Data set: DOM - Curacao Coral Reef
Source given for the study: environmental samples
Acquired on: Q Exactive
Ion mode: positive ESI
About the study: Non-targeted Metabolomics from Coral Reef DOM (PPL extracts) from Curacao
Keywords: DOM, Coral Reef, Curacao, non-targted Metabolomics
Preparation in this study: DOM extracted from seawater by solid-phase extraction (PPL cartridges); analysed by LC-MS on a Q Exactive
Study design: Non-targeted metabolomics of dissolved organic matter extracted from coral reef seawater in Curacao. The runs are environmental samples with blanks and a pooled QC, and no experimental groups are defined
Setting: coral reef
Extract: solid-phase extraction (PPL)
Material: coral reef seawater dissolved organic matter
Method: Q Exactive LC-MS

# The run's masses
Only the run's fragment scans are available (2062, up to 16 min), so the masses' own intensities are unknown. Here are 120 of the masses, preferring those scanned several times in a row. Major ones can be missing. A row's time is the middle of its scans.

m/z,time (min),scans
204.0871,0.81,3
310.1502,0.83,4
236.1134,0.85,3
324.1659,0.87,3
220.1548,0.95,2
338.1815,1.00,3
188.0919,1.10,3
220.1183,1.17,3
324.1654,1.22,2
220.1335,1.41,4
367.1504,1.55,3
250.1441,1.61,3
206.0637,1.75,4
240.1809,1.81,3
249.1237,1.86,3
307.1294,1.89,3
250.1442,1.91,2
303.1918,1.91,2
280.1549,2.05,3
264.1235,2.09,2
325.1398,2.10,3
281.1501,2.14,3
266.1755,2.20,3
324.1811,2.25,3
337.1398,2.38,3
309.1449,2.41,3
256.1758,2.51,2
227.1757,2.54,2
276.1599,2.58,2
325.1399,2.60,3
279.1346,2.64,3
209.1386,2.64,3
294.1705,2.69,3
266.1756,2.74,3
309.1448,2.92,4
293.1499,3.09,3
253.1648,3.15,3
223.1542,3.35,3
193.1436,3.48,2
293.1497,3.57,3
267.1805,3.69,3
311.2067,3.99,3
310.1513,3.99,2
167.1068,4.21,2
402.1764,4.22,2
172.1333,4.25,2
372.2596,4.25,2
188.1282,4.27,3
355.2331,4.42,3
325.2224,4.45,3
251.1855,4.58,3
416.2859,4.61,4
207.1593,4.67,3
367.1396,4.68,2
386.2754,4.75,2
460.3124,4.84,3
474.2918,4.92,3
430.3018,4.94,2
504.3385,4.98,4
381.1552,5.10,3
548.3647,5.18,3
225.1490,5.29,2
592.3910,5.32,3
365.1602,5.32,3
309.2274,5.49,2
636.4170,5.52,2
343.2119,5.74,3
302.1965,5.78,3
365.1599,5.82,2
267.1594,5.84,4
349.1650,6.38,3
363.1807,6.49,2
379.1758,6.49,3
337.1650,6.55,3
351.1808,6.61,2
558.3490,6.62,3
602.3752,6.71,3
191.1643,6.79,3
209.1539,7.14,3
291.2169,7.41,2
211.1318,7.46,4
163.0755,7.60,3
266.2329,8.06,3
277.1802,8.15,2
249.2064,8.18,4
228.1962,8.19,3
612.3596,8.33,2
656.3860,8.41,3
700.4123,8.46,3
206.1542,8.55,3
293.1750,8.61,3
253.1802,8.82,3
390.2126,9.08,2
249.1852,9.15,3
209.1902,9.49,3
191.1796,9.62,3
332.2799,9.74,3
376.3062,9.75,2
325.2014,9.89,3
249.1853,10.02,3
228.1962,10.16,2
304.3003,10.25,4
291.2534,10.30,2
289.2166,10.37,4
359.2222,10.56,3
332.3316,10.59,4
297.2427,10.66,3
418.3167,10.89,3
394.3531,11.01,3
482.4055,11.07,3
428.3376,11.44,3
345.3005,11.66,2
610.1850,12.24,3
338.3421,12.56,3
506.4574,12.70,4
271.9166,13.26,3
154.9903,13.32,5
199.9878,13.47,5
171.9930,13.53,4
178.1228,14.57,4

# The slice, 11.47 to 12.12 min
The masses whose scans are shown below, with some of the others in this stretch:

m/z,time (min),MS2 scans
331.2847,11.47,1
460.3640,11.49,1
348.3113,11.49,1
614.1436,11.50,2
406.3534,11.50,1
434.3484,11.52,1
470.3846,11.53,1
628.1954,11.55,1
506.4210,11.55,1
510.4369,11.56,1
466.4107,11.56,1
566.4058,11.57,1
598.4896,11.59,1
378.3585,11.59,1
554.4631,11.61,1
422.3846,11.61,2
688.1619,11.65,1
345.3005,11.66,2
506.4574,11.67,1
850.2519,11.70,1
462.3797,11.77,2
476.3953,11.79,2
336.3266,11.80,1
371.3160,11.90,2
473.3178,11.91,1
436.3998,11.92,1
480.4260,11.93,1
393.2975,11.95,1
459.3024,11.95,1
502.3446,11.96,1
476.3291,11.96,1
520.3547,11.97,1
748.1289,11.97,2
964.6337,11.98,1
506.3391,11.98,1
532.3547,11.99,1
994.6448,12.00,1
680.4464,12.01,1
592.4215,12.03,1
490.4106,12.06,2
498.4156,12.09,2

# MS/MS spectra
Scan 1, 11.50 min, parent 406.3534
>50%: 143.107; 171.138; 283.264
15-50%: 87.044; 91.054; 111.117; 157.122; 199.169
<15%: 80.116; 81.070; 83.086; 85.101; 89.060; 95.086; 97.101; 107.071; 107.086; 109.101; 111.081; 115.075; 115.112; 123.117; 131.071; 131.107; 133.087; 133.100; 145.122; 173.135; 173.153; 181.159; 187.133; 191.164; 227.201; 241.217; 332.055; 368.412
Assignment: Ion formula probably C22H48NO5+. A better scan would help confirm this. (p = 0.76).
Chance of each structure for C22H44O5 [M+NH4]+:
- 2-[2-(2-butoxyethoxy)ethoxy]ethyl dodecanoate, CCCCCCCCCCCC(=O)OCCOCCOCCOCCCC, p=0.06
- 2-(2-hydroxyethoxy)ethyl 12-hydroxyoctadecanoate, CCCCCCC(O)CCCCCCCCCCC(=O)OCCOCCO, p=0.04
- something else, p=0.90
Fragment ions:
- m/z 199.169 C12H23O2+
- m/z 191.164 C10H23O3+
- m/z 187.133 C10H19O3+
- m/z 181.159 C12H21O+
- m/z 173.153 C10H21O2+
- m/z 171.138 C10H19O2+
- m/z 157.122 C9H17O2+
- m/z 145.122 C8H17O2+
- m/z 143.107 C8H15O2+
- m/z 133.100 C10H13+
- m/z 131.107 C7H15O2+
- m/z 131.071 C6H11O3+
- m/z 123.117 C9H15+
- m/z 115.112 C7H15O+
- m/z 115.075 C6H11O2+
- m/z 111.117 C8H15+
- m/z 111.081 C7H11O+
- m/z 109.101 C8H13+
- m/z 107.086 C8H11+
- m/z 107.071 C4H11O3+
- m/z 97.101 C7H13+
- m/z 95.086 C7H11+
- m/z 91.054 C7H7+
- m/z 87.044 C4H7O2+
- m/z 85.101 C6H13+
- m/z 83.086 C6H11+
- m/z 81.070 C6H9+

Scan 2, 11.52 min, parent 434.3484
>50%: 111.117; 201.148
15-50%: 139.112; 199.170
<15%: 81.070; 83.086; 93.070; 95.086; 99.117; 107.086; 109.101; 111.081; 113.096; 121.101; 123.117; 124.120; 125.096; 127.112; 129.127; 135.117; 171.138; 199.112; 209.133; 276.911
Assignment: Ion formula probably C23H48NO6+.
Fragment ions:
- m/z 209.133 C16H17+
- m/z 201.148 C11H21O3+
- m/z 199.170 C12H23O2+
- m/z 199.112 C14H15O+
- m/z 171.138 C10H19O2+
- m/z 139.112 C9H15O+
- m/z 135.117 C10H15+
- m/z 129.127 C8H17O+
- m/z 127.112 C8H15O+
- m/z 125.096 C8H13O+
- m/z 123.117 C9H15+
- m/z 121.101 C9H13+
- m/z 113.096 C7H13O+
- m/z 111.117 C8H15+
- m/z 111.081 C7H11O+
- m/z 109.101 C8H13+
- m/z 107.086 C8H11+
- m/z 99.117 C7H15+
- m/z 95.086 C7H11+
- m/z 93.070 C7H9+
- m/z 81.070 C6H9+

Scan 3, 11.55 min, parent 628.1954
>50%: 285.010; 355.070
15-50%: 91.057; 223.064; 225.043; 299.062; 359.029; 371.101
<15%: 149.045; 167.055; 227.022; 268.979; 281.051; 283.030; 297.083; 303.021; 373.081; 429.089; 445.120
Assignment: Reads as siloxane background ion. (p = 0.95)

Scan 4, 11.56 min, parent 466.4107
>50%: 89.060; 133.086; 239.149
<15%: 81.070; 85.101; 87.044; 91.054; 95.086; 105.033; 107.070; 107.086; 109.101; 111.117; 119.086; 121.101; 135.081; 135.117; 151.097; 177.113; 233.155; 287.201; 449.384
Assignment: [M+NH4]+ of C25H52O6; a weak lead is CCCCCCCCCCCCCCCOCCOCCOCCOCCOCCO or something close to it. (p = 0.51).
Fragment ions:
- m/z 449.384 C25H53O6+ loss of NH3
- m/z 239.149 C10H23O6+
- m/z 151.097 C6H15O4+
- m/z 135.117 C10H15+
- m/z 121.101 C9H13+
- m/z 119.086 C9H11+
- m/z 111.117 C8H15+
- m/z 109.101 C8H13+
- m/z 107.086 C8H11+
- m/z 105.033 C7H5O+
- m/z 95.086 C7H11+
- m/z 91.054 C7H7+
- m/z 87.044 C4H7O2+
- m/z 85.101 C6H13+
- m/z 81.070 C6H9+

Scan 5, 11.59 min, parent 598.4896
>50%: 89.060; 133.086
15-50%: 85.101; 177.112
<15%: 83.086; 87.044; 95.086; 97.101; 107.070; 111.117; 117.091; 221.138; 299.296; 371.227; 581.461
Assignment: [M+NH4]+ of C31H64O9; a weak lead is CCCCCCCCCCCCCCCOCCOCCOCCOCCOCCOCCOCCOCCO or something close to it. (p = 0.67). Likely class: Organooxygen compounds.
Fragment ions:
- m/z 581.461 C31H65O9+ loss of NH3
- m/z 299.296 C19H39O2+
- m/z 117.091 C6H13O2+
- m/z 111.117 C8H15+
- m/z 97.101 C7H13+
- m/z 87.044 C4H7O2+
- m/z 85.101 C6H13+
- m/z 83.086 C6H11+

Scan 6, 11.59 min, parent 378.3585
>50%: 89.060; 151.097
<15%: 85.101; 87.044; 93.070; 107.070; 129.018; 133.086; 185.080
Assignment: [M+NH4]+ of C21H44O4; a weak lead is 2-[2-(2-pentadecoxyethoxy)ethoxy]ethanol, CCCCCCCCCCCCCCCOCCOCCOCCO or something close to it. (p = 0.65).
Fragment ions:
- m/z 151.097 C6H15O4+
- m/z 107.070 C4H11O3+
- m/z 87.044 C4H7O2+
- m/z 85.101 C6H13+

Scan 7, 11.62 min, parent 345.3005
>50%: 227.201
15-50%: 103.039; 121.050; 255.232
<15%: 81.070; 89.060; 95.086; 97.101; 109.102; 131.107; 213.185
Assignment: [M+H]+ of C20H40O4; a weak lead is 2-(2-butoxyethoxy)ethyl dodecanoate, CCCCCCCCCCCC(=O)OCCOCCOCCCC or something close to it. (p = 0.53).
Fragment ions:
- m/z 255.232 C16H31O2+ loss of C4H10O2
- m/z 227.201 C14H27O2+ loss of C6H14O2
- m/z 213.185 C13H25O2+ loss of C7H16O2
- m/z 121.050 C4H9O4+
- m/z 103.039 C4H7O3+
- m/z 95.086 C7H11+
- m/z 81.070 C6H9+

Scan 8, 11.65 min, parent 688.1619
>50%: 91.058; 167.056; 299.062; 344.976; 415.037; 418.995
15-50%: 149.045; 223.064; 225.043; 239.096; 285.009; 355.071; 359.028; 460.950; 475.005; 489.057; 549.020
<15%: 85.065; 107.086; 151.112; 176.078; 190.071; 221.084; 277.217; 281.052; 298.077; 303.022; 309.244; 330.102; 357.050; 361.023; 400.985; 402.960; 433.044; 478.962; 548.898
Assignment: Reads as siloxane background ion. (p = 0.95)

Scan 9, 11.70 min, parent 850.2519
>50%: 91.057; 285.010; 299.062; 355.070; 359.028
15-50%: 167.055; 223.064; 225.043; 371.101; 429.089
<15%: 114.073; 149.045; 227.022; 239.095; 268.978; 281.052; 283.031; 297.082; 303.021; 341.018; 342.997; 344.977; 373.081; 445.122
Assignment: Reads as siloxane background ion. (p = 0.95)

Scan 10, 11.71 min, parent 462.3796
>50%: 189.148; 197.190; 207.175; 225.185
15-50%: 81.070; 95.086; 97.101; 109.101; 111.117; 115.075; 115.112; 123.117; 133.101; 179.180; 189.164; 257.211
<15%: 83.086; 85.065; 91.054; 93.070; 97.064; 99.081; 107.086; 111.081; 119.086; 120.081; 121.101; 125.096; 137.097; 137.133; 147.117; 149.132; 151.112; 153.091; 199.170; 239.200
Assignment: Ion formula probably C25H52NO6+. A better scan would help confirm this. (p = 0.69).
Fragment ions:
- m/z 257.211 C15H29O3+
- m/z 239.200 C15H27O2+
- m/z 225.185 C14H25O2+
- m/z 207.175 C14H23O+
- m/z 199.170 C12H23O2+
- m/z 197.190 C13H25O+
- m/z 189.164 C14H21+
- m/z 189.148 C10H21O3+
- m/z 179.180 C13H23+
- m/z 153.091 C9H13O2+
- m/z 151.112 C10H15O+
- m/z 149.132 C11H17+
- m/z 147.117 C11H15+
- m/z 137.133 C10H17+
- m/z 137.097 C9H13O+
- m/z 133.101 C10H13+
- m/z 125.096 C8H13O+
- m/z 123.117 C9H15+
- m/z 121.101 C9H13+
- m/z 119.086 C9H11+
- m/z 115.112 C7H15O+
- m/z 115.075 C6H11O2+
- m/z 111.117 C8H15+
- m/z 111.081 C7H11O+
- m/z 109.101 C8H13+
- m/z 107.086 C8H11+
- m/z 99.081 C6H11O+
- m/z 97.101 C7H13+
- m/z 97.064 C6H9O+
- m/z 95.086 C7H11+
- m/z 93.070 C7H9+
- m/z 91.054 C7H7+
- m/z 85.065 C5H9O+
- m/z 83.086 C6H11+
- m/z 81.070 C6H9+

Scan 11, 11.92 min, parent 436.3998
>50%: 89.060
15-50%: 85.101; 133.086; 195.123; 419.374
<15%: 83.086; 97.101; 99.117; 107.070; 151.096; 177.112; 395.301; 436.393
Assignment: [M+NH4]+ of C24H50O5; probably 2-[2-[2-(2-hexadecoxyethoxy)ethoxy]ethoxy]ethanol, CCCCCCCCCCCCCCCCOCCOCCOCCOCCO or a near isomer. (p = 0.72). Likely class: Organooxygen compounds.
Fragment ions:
- m/z 419.374 C24H51O5+ loss of NH3
- m/z 195.123 C8H19O5+
- m/z 151.096 C6H15O4+
- m/z 107.070 C4H11O3+
- m/z 99.117 C7H15+
- m/z 97.101 C7H13+
- m/z 85.101 C6H13+

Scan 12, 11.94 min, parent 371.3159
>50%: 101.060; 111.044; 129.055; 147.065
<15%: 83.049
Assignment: [M+H]+, C22H42O4, CCCCC(CC)COC(=O)CCCCC(=O)OCC(CC)CCCC, Di(2-ethylhexyl) adipate [level 2].
Fragment ions:
- m/z 147.065 C6H11O4+
- m/z 129.055 C6H9O3+
- m/z 111.044 C6H7O2+
- m/z 101.060 C5H9O2+
- m/z 83.049 C5H7O+

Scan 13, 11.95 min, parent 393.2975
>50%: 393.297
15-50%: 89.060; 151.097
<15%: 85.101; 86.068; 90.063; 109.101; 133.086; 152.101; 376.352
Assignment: Appears at about the same time as scan 12, and the two masses fit one molecule, C22H42O4, as [M+H]+ there and [M+Na]+ here. So this ion is probably C22H42NaO4+.
Fragment ions:
- m/z 393.297 C22H42NaO4+ precursor
- m/z 151.097 C6H15O4+
- m/z 109.101 C8H13+
- m/z 85.101 C6H13+

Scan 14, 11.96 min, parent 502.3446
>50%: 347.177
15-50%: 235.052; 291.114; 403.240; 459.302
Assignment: Ranked ion formulas (unconfirmed): C30H49NO3P+, score 0.22. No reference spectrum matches.

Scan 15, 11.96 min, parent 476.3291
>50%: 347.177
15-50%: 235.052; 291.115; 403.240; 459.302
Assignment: [M+NH4]+ of C28H43O3P; best candidate, uncertain: bis(2,4-ditert-butylphenyl) hydrogen phosphite, CC(C)(C)c1ccc(OP(O)Oc2ccc(C(C)(C)C)cc2C(C)(C)C)c(C(C)(C)C)c1. (p = 0.57). Likely class: Benzene and substituted derivatives.
Chance of each structure for C28H43O3P [M+NH4]+:
- bis(2,4-ditert-butylphenyl) hydrogen phosphite, CC(C)(C)c1ccc(OP(O)Oc2ccc(C(C)(C)C)cc2C(C)(C)C)c(C(C)(C)C)c1, p=0.57
- something else, p=0.43
Fragment ions:
- m/z 459.302 C28H44O3P+ loss of NH3
- m/z 403.240 C24H36O3P+ loss of C4H11N
- m/z 347.177 C20H28O3P+ loss of C8H19N
- m/z 291.115 C16H20O3P+ loss of C12H27N
- m/z 235.052 C12H12O3P+

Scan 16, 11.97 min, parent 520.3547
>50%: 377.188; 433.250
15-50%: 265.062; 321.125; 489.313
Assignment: Precursor loses CH5N to 489.313. Ranked ion formulas (unconfirmed): C30H51NO4P+, score 0.16. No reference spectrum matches.

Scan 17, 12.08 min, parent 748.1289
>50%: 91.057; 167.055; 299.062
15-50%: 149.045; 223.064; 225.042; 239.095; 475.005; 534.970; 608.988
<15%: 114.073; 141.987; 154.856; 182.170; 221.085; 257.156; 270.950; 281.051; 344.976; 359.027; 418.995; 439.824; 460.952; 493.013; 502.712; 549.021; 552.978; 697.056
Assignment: Reads as siloxane background ion. (p = 0.95)

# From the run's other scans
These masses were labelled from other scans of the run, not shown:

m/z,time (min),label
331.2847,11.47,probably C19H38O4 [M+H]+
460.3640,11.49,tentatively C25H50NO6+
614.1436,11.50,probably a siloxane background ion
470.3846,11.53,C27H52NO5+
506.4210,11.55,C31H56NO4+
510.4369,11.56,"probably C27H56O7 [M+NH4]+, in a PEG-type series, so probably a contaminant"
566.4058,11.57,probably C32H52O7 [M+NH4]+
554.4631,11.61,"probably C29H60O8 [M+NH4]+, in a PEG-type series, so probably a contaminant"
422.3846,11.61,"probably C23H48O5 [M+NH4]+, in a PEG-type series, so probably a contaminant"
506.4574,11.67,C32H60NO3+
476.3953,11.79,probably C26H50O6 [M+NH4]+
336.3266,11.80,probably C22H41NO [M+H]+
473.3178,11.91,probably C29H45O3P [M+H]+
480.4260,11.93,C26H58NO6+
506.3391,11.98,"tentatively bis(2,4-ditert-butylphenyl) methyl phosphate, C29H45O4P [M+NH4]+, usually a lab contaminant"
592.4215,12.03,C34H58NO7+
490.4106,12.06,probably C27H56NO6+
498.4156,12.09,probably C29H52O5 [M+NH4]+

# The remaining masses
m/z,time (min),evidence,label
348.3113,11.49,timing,probably [M+NH4]+ of the molecule that gives 331.2847 (C19H38O4)
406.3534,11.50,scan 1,tentatively C22H48NO5+
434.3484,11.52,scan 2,tentatively C23H48NO6+
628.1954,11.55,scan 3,probably a siloxane background ion
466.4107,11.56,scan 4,"tentatively CCCCCCCCCCCCCCCOCCOCCOCCOCCOCCO or an isomer, C25H52O6 [M+NH4]+, usually a lab contaminant"
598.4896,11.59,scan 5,"tentatively CCCCCCCCCCCCCCCOCCOCCOCCOCCOCCOCCOCCOCCO or an isomer, C31H64O9 [M+NH4]+, usually a lab contaminant"
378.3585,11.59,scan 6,"tentatively 2-[2-(2-pentadecoxyethoxy)ethoxy]ethanol or an isomer, C21H44O4 [M+NH4]+, usually a lab contaminant"
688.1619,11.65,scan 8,probably a siloxane background ion
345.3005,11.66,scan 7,"tentatively 2-(2-butoxyethoxy)ethyl dodecanoate or an isomer, C20H40O4 [M+H]+, usually a lab contaminant"
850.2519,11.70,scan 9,probably a siloxane background ion
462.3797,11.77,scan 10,tentatively C25H52NO6+
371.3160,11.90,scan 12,"putatively Di(2-ethylhexyl) adipate, C22H42O4 [M+H]+, usually a lab contaminant"
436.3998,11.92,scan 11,"likely 2-[2-[2-(2-hexadecoxyethoxy)ethoxy]ethoxy]ethanol or an isomer, C24H50O5 [M+NH4]+, usually a lab contaminant"
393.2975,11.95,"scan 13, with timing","probably [M+Na]+ of the molecule that gives 371.3160 (putatively Di(2-ethylhexyl) adipate), usually a lab contaminant"
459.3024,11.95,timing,"probably [M+H]+ of the molecule that gives 476.3291 (C28H43O3P), usually a lab contaminant"
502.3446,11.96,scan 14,no label
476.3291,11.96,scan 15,"tentatively bis(2,4-ditert-butylphenyl) hydrogen phosphite, C28H43O3P [M+NH4]+, usually a lab contaminant"
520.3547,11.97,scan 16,no label
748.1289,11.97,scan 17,probably a siloxane background ion
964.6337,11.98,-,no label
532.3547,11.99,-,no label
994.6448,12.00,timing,"probably [2M+NH4]+ of the molecule that gives 506.3391 (tentatively bis(2,4-ditert-butylphenyl) methyl phosphate), usually a lab contaminant"
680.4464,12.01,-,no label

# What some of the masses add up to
- At 11.47 min, 2 masses probably come from one molecule, C19H38O4: 331.2847 [M+H]+ and 348.3113 [M+NH4]+.
- At 11.90 min, 2 masses probably come from one molecule, putatively Di(2-ethylhexyl) adipate (C22H42O4), usually a lab contaminant: 371.3160 [M+H]+ and 393.2975 [M+Na]+.
- At 11.96 min, 2 masses probably come from one molecule, tentatively bis(2,4-ditert-butylphenyl) hydrogen phosphite (C28H43O3P), usually a lab contaminant: 476.3291 [M+NH4]+ and 459.3024 [M+H]+.
- At 11.98 min, 2 masses probably come from one molecule, tentatively bis(2,4-ditert-butylphenyl) methyl phosphate (C29H45O4P), usually a lab contaminant: 506.3391 [M+NH4]+ and 994.6448 [2M+NH4]+.